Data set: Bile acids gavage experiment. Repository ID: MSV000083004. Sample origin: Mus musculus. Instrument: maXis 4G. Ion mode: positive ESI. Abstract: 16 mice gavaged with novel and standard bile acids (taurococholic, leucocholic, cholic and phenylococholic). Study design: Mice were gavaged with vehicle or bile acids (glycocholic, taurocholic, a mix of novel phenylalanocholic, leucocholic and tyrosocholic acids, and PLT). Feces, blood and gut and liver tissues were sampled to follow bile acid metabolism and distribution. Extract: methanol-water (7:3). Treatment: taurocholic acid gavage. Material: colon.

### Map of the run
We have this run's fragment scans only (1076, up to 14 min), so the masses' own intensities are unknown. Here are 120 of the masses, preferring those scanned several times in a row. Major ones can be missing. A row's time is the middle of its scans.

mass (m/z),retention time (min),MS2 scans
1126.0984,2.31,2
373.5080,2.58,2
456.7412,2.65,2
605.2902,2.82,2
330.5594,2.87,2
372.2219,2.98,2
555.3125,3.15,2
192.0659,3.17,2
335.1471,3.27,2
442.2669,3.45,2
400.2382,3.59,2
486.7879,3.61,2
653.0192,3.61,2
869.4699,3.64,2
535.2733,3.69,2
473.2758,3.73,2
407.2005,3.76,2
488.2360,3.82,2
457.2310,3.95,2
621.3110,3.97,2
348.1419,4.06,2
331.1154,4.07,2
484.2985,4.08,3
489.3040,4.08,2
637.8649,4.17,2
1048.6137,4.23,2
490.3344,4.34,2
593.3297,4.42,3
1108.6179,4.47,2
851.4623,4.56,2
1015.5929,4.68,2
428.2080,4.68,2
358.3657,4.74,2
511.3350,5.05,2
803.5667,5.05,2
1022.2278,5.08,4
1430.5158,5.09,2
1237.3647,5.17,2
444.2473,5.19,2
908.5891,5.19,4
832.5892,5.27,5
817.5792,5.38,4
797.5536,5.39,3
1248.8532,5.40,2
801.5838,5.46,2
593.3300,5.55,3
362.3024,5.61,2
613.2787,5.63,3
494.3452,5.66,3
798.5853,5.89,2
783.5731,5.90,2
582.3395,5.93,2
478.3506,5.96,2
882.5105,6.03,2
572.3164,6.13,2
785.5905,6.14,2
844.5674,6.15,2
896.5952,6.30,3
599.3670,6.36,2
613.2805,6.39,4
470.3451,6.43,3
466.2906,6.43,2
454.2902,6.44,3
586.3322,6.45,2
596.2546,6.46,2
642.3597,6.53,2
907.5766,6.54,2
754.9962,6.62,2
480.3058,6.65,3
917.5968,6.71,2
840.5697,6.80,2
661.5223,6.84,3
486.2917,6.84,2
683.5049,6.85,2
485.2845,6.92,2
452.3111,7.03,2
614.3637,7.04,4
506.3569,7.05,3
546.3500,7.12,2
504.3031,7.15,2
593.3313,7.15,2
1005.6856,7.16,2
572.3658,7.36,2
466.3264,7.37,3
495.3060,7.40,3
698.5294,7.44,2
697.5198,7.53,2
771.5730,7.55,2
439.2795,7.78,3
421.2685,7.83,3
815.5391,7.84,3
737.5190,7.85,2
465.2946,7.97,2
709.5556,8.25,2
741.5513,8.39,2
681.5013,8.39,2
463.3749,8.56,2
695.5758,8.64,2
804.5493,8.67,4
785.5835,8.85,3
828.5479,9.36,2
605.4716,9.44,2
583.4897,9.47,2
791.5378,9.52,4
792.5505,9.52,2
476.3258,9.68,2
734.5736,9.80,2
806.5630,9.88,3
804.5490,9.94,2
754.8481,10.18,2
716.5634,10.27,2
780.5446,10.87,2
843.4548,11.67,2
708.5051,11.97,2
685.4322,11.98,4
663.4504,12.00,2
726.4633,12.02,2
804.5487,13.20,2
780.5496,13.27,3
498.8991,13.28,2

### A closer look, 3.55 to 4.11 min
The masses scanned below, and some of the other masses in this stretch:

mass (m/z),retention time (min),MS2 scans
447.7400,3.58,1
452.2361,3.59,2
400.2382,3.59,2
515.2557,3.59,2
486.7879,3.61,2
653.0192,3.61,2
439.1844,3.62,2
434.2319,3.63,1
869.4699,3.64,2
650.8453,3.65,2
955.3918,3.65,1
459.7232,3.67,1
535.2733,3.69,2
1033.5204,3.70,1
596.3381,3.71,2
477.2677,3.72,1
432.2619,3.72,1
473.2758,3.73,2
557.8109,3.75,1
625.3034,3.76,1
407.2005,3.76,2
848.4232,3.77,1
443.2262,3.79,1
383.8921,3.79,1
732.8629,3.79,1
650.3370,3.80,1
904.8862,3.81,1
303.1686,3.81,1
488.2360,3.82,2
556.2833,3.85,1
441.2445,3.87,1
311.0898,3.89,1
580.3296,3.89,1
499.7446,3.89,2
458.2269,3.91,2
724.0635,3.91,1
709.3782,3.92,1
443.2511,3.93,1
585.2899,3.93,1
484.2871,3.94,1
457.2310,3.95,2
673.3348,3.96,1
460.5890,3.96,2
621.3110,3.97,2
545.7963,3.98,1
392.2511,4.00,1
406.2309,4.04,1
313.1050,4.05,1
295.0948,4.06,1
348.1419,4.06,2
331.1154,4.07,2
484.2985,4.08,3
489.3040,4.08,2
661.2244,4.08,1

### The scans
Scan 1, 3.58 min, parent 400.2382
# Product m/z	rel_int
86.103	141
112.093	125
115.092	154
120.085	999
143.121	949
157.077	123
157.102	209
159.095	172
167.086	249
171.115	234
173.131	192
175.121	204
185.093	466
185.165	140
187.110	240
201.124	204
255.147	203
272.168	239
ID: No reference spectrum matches. No confident formula. Low-mass fragments fit 157.102 C12H13+.

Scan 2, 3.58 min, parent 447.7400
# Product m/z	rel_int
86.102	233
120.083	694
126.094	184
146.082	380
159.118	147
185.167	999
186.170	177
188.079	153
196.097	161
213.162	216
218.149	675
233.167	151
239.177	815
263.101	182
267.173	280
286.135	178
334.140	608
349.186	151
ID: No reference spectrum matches. No confident formula. Low-mass fragments fit 159.118 C12H15+, 146.082 C6H12NO3+.

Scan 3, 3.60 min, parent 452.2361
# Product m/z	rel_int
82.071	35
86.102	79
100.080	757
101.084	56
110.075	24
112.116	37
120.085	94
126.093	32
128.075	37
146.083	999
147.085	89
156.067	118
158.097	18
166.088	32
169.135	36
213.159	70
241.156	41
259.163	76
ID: Ion formula probably C22H34N3O7+. This scan alone may not settle the call.

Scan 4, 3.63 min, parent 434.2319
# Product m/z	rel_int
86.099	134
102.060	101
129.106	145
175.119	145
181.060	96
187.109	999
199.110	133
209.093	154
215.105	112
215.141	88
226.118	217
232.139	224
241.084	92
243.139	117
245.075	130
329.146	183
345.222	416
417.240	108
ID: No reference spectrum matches. No confident formula.

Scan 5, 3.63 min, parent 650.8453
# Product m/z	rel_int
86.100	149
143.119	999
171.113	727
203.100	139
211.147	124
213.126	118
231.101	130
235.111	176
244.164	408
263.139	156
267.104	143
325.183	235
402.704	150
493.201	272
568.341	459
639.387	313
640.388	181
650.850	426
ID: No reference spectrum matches. No confident formula. Low-mass fragments fit 143.119 C7H15N2O+.

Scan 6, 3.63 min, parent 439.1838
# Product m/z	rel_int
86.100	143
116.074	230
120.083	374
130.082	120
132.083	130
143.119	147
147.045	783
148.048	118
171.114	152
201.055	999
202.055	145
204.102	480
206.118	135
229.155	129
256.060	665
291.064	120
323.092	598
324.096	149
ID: C24H27N2O6+; most likely C24H26N2O6 as [M+H]+. No structure assigned. This scan alone may not settle the call. Estimated probability 0.70.
Annotated peaks: 323.092 C19H15O5+; 291.064 C13H11N2O6+; 256.060 C14H10NO4+; 206.118 C12H16NO2+; 204.102 C12H14NO2+; 201.055 C12H9O3+; 171.114 C8H15N2O2+; 147.045 C9H7O2+; 143.119 C7H15N2O+

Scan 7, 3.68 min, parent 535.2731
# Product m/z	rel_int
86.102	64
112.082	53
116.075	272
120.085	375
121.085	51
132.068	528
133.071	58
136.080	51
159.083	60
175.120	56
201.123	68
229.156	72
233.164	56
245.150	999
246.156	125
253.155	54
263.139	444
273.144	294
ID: C26H39N4O8+; most likely C26H38N4O8 as [M+H]+. No structure assigned. Estimated probability 0.89. Class: Polypeptides.
Annotated peaks: 273.144 C12H21N2O5+; 263.139 C14H19N2O3+; 253.155 C13H21N2O3+; 245.150 C11H21N2O4+; 229.156 C11H21N2O3+; 201.123 C9H17N2O3+; 175.120 C6H15N4O2+; 132.068 C8H8N2+•

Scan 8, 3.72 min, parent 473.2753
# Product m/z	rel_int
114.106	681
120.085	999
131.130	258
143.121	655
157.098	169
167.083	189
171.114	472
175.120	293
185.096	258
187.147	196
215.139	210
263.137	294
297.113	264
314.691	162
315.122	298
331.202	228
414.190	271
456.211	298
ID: Ion formula probably C25H37N4O5+. This scan alone may not settle the call.

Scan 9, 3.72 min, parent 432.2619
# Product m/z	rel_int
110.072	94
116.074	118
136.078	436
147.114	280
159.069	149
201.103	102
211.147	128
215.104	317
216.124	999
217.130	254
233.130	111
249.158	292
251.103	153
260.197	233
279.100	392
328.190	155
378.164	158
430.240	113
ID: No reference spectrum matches. No confident formula.

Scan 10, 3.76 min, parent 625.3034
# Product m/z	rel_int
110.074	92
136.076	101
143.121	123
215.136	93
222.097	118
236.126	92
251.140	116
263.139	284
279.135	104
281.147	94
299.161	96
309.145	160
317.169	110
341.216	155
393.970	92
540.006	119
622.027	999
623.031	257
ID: Ion formula probably C29H45N4O11+. This scan alone may not settle the call. Much of the strong signal is not assigned to this ion.

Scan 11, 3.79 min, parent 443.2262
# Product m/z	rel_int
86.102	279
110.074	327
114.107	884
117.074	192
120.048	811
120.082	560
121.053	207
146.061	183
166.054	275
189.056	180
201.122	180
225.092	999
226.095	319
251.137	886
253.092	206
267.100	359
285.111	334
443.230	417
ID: Ion formula probably C23H31N4O5+. This scan alone may not settle the call.

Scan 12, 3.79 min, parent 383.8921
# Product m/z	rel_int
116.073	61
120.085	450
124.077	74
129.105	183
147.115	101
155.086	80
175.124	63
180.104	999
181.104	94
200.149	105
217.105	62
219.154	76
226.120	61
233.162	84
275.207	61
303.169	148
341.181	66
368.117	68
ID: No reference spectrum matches. No confident formula. Low-mass fragments fit 155.086 C12H11+, 124.077 C7H10NO+.

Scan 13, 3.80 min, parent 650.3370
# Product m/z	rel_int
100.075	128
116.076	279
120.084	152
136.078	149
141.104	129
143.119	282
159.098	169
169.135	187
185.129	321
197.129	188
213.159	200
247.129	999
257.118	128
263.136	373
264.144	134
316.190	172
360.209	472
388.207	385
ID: C31H48N5O10+; most likely C31H47N5O10 as [M+H]+. No structure assigned. This scan alone may not settle the call. Estimated probability 0.74.
Annotated peaks: 360.209 C11H30N5O8+; 263.136 C9H19N4O5+; 257.118 C16H17O3+; 247.129 C10H19N2O5+; 197.129 C10H17N2O2+; 185.129 C9H17N2O2+; 169.135 C9H17N2O+; 143.119 C7H15N2O+; 100.075 C5H10NO+

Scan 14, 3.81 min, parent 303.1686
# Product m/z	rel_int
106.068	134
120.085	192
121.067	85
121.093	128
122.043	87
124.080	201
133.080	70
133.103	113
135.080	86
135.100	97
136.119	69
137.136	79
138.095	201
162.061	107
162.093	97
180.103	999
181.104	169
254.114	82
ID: C17H23N2O3+; most likely C17H22N2O3 as [M+H]+. No structure assigned. Much of the strong signal is not assigned to this ion.

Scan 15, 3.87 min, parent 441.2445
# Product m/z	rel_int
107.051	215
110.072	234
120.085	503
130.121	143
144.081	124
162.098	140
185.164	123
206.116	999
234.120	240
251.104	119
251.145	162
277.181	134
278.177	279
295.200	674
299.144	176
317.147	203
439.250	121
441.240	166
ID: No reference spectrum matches. No confident formula. Low-mass fragments fit 144.081 C10H10N+.

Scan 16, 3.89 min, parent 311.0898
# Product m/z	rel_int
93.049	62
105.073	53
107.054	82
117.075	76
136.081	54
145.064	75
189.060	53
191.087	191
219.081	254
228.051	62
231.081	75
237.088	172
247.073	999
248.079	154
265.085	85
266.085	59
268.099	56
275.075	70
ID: Composition C18H15O5+; not identified further.

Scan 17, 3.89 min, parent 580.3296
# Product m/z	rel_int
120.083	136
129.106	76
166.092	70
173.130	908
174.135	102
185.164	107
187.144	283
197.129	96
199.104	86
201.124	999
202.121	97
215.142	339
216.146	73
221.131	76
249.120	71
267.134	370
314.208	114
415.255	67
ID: Ion formula probably C28H46N5O8+. This scan alone may not settle the call. Estimated probability 0.78.
Annotated peaks: 415.255 C19H35N4O6+; 314.208 C15H28N3O4+; 267.134 C13H19N2O4+; 249.120 C8H17N4O5+; 215.142 C13H17N3+•; 201.124 C9H17N2O3+; 199.104 C4H15N4O5+; 197.129 C10H17N2O2+; 187.144 C9H19N2O2+; 173.130 C8H17N2O2+

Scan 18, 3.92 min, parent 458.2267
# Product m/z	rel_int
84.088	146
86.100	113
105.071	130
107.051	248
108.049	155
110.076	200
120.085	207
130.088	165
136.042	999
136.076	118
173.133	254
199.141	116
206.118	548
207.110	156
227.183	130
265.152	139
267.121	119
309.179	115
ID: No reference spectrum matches. No confident formula. Low-mass fragments fit 173.133 C13H17+, 105.071 C8H9+.

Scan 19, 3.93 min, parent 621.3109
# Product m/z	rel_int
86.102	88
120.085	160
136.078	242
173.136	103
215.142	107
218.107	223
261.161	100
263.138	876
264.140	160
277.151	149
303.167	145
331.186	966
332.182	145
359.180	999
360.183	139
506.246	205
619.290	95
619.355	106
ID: C30H45N4O10+; most likely C30H44N4O10 as [M+H]+. No structure assigned. This scan alone may not settle the call. Estimated probability 0.84.
Annotated peaks: 506.246 C29H34N2O6+•; 332.182 C14H26N3O6+; 331.186 C15H27N2O6+; 303.167 C12H23N4O5+; 277.151 C10H21N4O5+; 261.161 C15H21N2O2+; 218.107 C12H14N2O2+•; 215.142 C13H17N3+•

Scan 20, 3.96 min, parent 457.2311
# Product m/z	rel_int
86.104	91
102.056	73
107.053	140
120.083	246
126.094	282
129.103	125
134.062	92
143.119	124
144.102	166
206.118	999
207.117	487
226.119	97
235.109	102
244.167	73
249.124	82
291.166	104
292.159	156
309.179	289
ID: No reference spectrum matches. No confident formula. Low-mass fragments fit 143.119 C7H15N2O+, 129.103 C6H13N2O+, 102.056 C4H8NO2+.

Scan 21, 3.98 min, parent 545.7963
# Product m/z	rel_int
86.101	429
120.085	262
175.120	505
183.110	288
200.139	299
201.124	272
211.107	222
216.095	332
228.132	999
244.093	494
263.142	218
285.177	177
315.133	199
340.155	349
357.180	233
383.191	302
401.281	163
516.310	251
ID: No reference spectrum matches. No confident formula.

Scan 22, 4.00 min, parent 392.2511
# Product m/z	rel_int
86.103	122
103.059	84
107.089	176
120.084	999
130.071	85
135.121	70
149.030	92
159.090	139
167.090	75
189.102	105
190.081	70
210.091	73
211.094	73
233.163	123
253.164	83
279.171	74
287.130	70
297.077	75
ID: Ion formula probably C21H34N3O4+. Much of the strong signal is not assigned to this ion.

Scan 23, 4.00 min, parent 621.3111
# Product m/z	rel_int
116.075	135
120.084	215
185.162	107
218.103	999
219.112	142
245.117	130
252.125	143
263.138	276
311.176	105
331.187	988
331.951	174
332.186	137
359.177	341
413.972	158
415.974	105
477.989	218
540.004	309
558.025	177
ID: C30H45N4O10+; most likely C30H44N4O10 as [M+H]+. No structure assigned. Estimated probability 0.88.
Annotated peaks: 359.177 C11H27N4O9+; 332.186 C19H26NO4+; 331.187 C15H27N2O6+; 311.176 C19H23N2O2+; 252.125 C13H18NO4+; 245.117 C15H17O3+; 218.103 C9H16NO5+

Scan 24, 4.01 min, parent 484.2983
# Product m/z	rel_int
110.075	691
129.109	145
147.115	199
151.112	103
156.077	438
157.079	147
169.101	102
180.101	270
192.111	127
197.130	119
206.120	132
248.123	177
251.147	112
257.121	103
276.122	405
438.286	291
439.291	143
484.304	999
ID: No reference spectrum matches. No confident formula. Low-mass fragments fit 169.101 C13H13+, 156.077 C6H10N3O2+.

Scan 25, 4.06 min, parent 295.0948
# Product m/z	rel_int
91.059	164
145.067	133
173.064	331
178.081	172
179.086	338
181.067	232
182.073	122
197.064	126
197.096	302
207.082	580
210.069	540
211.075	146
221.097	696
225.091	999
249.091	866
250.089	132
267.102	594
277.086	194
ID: Composition C18H15O4+; not identified further. Estimated probability 0.97.
Annotated peaks: 277.086 C18H13O3+ (H2O lost); 267.102 C17H15O3+ (CO lost); 249.091 C17H13O2+ (CH2O2 lost); 225.091 C15H13O2+ (C3H2O2 lost); 221.097 C16H13O+ (C2H2O3 lost); 210.069 C14H10O2+•; 197.096 C14H13O+ (C4H2O3 lost); 182.073 C13H10O+•; 179.086 C14H11+

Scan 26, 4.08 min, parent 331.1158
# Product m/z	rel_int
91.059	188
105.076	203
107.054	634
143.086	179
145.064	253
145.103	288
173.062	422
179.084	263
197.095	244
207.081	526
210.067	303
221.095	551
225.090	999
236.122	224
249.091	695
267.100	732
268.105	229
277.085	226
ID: Ion formula probably C18H19O6+. Another ion of the same compound would help confirm this.

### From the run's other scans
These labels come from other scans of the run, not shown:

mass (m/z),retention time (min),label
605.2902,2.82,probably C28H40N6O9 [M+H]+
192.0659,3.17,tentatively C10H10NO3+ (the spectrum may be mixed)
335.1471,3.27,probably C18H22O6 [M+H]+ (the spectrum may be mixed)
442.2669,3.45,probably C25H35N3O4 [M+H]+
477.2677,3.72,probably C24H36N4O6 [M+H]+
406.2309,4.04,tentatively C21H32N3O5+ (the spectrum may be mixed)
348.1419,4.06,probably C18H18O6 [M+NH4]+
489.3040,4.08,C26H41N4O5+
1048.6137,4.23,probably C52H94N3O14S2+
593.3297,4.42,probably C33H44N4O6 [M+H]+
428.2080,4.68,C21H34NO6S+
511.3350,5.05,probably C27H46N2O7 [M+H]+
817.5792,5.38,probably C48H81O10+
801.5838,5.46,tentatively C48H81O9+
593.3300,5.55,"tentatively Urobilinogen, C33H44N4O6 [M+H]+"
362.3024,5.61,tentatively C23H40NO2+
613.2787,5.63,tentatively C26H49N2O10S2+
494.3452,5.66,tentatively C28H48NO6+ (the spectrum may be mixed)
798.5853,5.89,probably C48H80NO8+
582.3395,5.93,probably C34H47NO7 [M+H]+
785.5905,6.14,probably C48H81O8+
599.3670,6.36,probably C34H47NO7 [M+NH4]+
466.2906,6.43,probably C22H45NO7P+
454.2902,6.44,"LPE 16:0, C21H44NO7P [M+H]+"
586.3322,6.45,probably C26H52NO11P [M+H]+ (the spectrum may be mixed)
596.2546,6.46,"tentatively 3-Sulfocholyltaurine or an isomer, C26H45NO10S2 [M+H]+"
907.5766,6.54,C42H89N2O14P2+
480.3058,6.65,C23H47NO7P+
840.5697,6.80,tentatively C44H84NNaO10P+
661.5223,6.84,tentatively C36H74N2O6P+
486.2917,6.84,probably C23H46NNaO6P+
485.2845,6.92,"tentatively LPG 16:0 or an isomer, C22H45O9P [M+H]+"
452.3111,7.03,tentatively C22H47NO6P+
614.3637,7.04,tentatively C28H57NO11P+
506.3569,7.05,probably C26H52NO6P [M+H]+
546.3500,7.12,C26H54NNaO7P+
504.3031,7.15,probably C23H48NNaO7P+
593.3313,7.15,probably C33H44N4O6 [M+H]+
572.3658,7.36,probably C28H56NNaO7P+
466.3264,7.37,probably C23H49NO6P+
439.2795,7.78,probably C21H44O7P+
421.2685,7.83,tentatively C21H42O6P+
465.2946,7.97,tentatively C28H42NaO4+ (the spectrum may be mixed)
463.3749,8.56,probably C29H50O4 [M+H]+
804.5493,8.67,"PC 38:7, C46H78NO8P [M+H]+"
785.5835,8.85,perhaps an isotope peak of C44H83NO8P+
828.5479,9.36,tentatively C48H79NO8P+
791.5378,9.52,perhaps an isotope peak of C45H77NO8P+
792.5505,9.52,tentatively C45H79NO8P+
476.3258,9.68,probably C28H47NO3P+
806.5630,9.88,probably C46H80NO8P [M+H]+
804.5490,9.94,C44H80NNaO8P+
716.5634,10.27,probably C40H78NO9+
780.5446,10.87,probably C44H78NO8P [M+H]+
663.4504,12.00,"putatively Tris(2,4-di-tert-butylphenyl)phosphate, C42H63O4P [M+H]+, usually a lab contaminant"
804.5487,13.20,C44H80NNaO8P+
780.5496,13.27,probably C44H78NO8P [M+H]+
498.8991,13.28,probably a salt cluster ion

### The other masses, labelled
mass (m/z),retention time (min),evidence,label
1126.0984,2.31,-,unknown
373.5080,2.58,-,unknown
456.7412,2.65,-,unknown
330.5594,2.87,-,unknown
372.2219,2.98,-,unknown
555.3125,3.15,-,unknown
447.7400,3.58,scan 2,unknown
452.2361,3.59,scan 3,tentatively C22H34N3O7+
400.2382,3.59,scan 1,unknown
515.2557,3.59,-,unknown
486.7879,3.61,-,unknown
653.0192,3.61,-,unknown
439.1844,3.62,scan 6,probably C24H26N2O6 [M+H]+
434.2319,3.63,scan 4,unknown
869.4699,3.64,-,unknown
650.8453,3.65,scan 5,unknown
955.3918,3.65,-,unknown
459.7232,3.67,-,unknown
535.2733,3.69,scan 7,probably C26H38N4O8 [M+H]+
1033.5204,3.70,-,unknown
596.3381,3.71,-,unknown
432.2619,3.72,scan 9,unknown
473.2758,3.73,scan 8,tentatively C25H37N4O5+
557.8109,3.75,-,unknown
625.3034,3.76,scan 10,tentatively C29H45N4O11+ (the spectrum may be mixed)
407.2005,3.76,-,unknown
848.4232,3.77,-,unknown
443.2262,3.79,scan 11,tentatively C23H31N4O5+
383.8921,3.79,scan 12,unknown
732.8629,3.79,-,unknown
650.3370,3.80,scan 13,probably C31H47N5O10 [M+H]+
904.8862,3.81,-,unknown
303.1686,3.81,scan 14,probably C17H22N2O3 [M+H]+ (the spectrum may be mixed)
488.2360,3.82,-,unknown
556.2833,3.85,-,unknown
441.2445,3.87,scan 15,unknown
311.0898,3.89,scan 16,probably C18H15O5+
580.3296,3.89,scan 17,tentatively C28H46N5O8+
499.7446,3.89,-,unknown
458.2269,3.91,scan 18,unknown
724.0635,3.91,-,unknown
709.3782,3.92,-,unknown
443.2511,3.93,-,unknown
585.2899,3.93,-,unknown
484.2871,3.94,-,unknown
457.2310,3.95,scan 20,unknown
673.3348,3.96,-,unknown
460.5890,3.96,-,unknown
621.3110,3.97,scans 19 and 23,probably C30H44N4O10 [M+H]+
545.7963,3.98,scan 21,unknown
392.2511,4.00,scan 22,tentatively C21H34N3O4+ (the spectrum may be mixed)
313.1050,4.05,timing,probably [M+H-H2O]+ of the molecule that gives 348.1419 (C18H18O6)
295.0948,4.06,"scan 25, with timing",probably [M+H-2H2O]+ of the molecule that gives 348.1419 (C18H18O6)
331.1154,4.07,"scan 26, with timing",probably [M+H]+ of the molecule that gives 348.1419 (C18H18O6)
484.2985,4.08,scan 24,unknown
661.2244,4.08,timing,probably [2M+H]+ of the molecule that gives 348.1419 (C18H18O6)
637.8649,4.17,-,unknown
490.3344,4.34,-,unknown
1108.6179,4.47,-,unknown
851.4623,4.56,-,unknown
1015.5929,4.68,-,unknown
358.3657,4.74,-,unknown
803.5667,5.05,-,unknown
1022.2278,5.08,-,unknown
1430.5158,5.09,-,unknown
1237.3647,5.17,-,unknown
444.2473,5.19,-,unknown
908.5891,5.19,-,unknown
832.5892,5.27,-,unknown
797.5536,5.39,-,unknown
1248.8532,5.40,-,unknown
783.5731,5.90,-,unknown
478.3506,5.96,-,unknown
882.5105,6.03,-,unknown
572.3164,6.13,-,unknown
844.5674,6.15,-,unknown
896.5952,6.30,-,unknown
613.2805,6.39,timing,probably [M+NH4]+ of the molecule that gives 596.2546 (tentatively 3-Sulfocholyltaurine or an isomer)
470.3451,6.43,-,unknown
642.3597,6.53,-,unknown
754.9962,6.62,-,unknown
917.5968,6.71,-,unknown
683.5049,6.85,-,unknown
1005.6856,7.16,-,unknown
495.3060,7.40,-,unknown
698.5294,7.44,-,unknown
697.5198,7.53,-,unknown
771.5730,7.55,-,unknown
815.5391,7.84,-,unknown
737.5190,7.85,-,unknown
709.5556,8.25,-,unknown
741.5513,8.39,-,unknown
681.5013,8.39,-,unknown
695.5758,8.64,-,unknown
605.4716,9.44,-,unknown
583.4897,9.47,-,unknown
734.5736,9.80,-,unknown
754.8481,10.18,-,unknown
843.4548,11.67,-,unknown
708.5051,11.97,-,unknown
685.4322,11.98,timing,"probably [M+Na]+ of the molecule that gives 663.4504 (putatively Tris(2,4-di-tert-butylphenyl)phosphate), usually a lab contaminant"
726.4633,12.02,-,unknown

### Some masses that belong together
- At 4.06 min, 5 masses probably come from one molecule, C18H18O6: 348.1419 [M+NH4]+, 331.1154 [M+H]+, 313.1050 [M+H-H2O]+, 295.0948 [M+H-2H2O]+ and 661.2244 [2M+H]+.
- At 6.46 min, 2 masses probably come from one molecule, tentatively 3-Sulfocholyltaurine or an isomer (C26H45NO10S2): 596.2546 [M+H]+ and 613.2805 [M+NH4]+.
- At 12.00 min, 2 masses probably come from one molecule, putatively Tris(2,4-di-tert-butylphenyl)phosphate (C42H63O4P), usually a lab contaminant: 663.4504 [M+H]+ and 685.4322 [M+Na]+.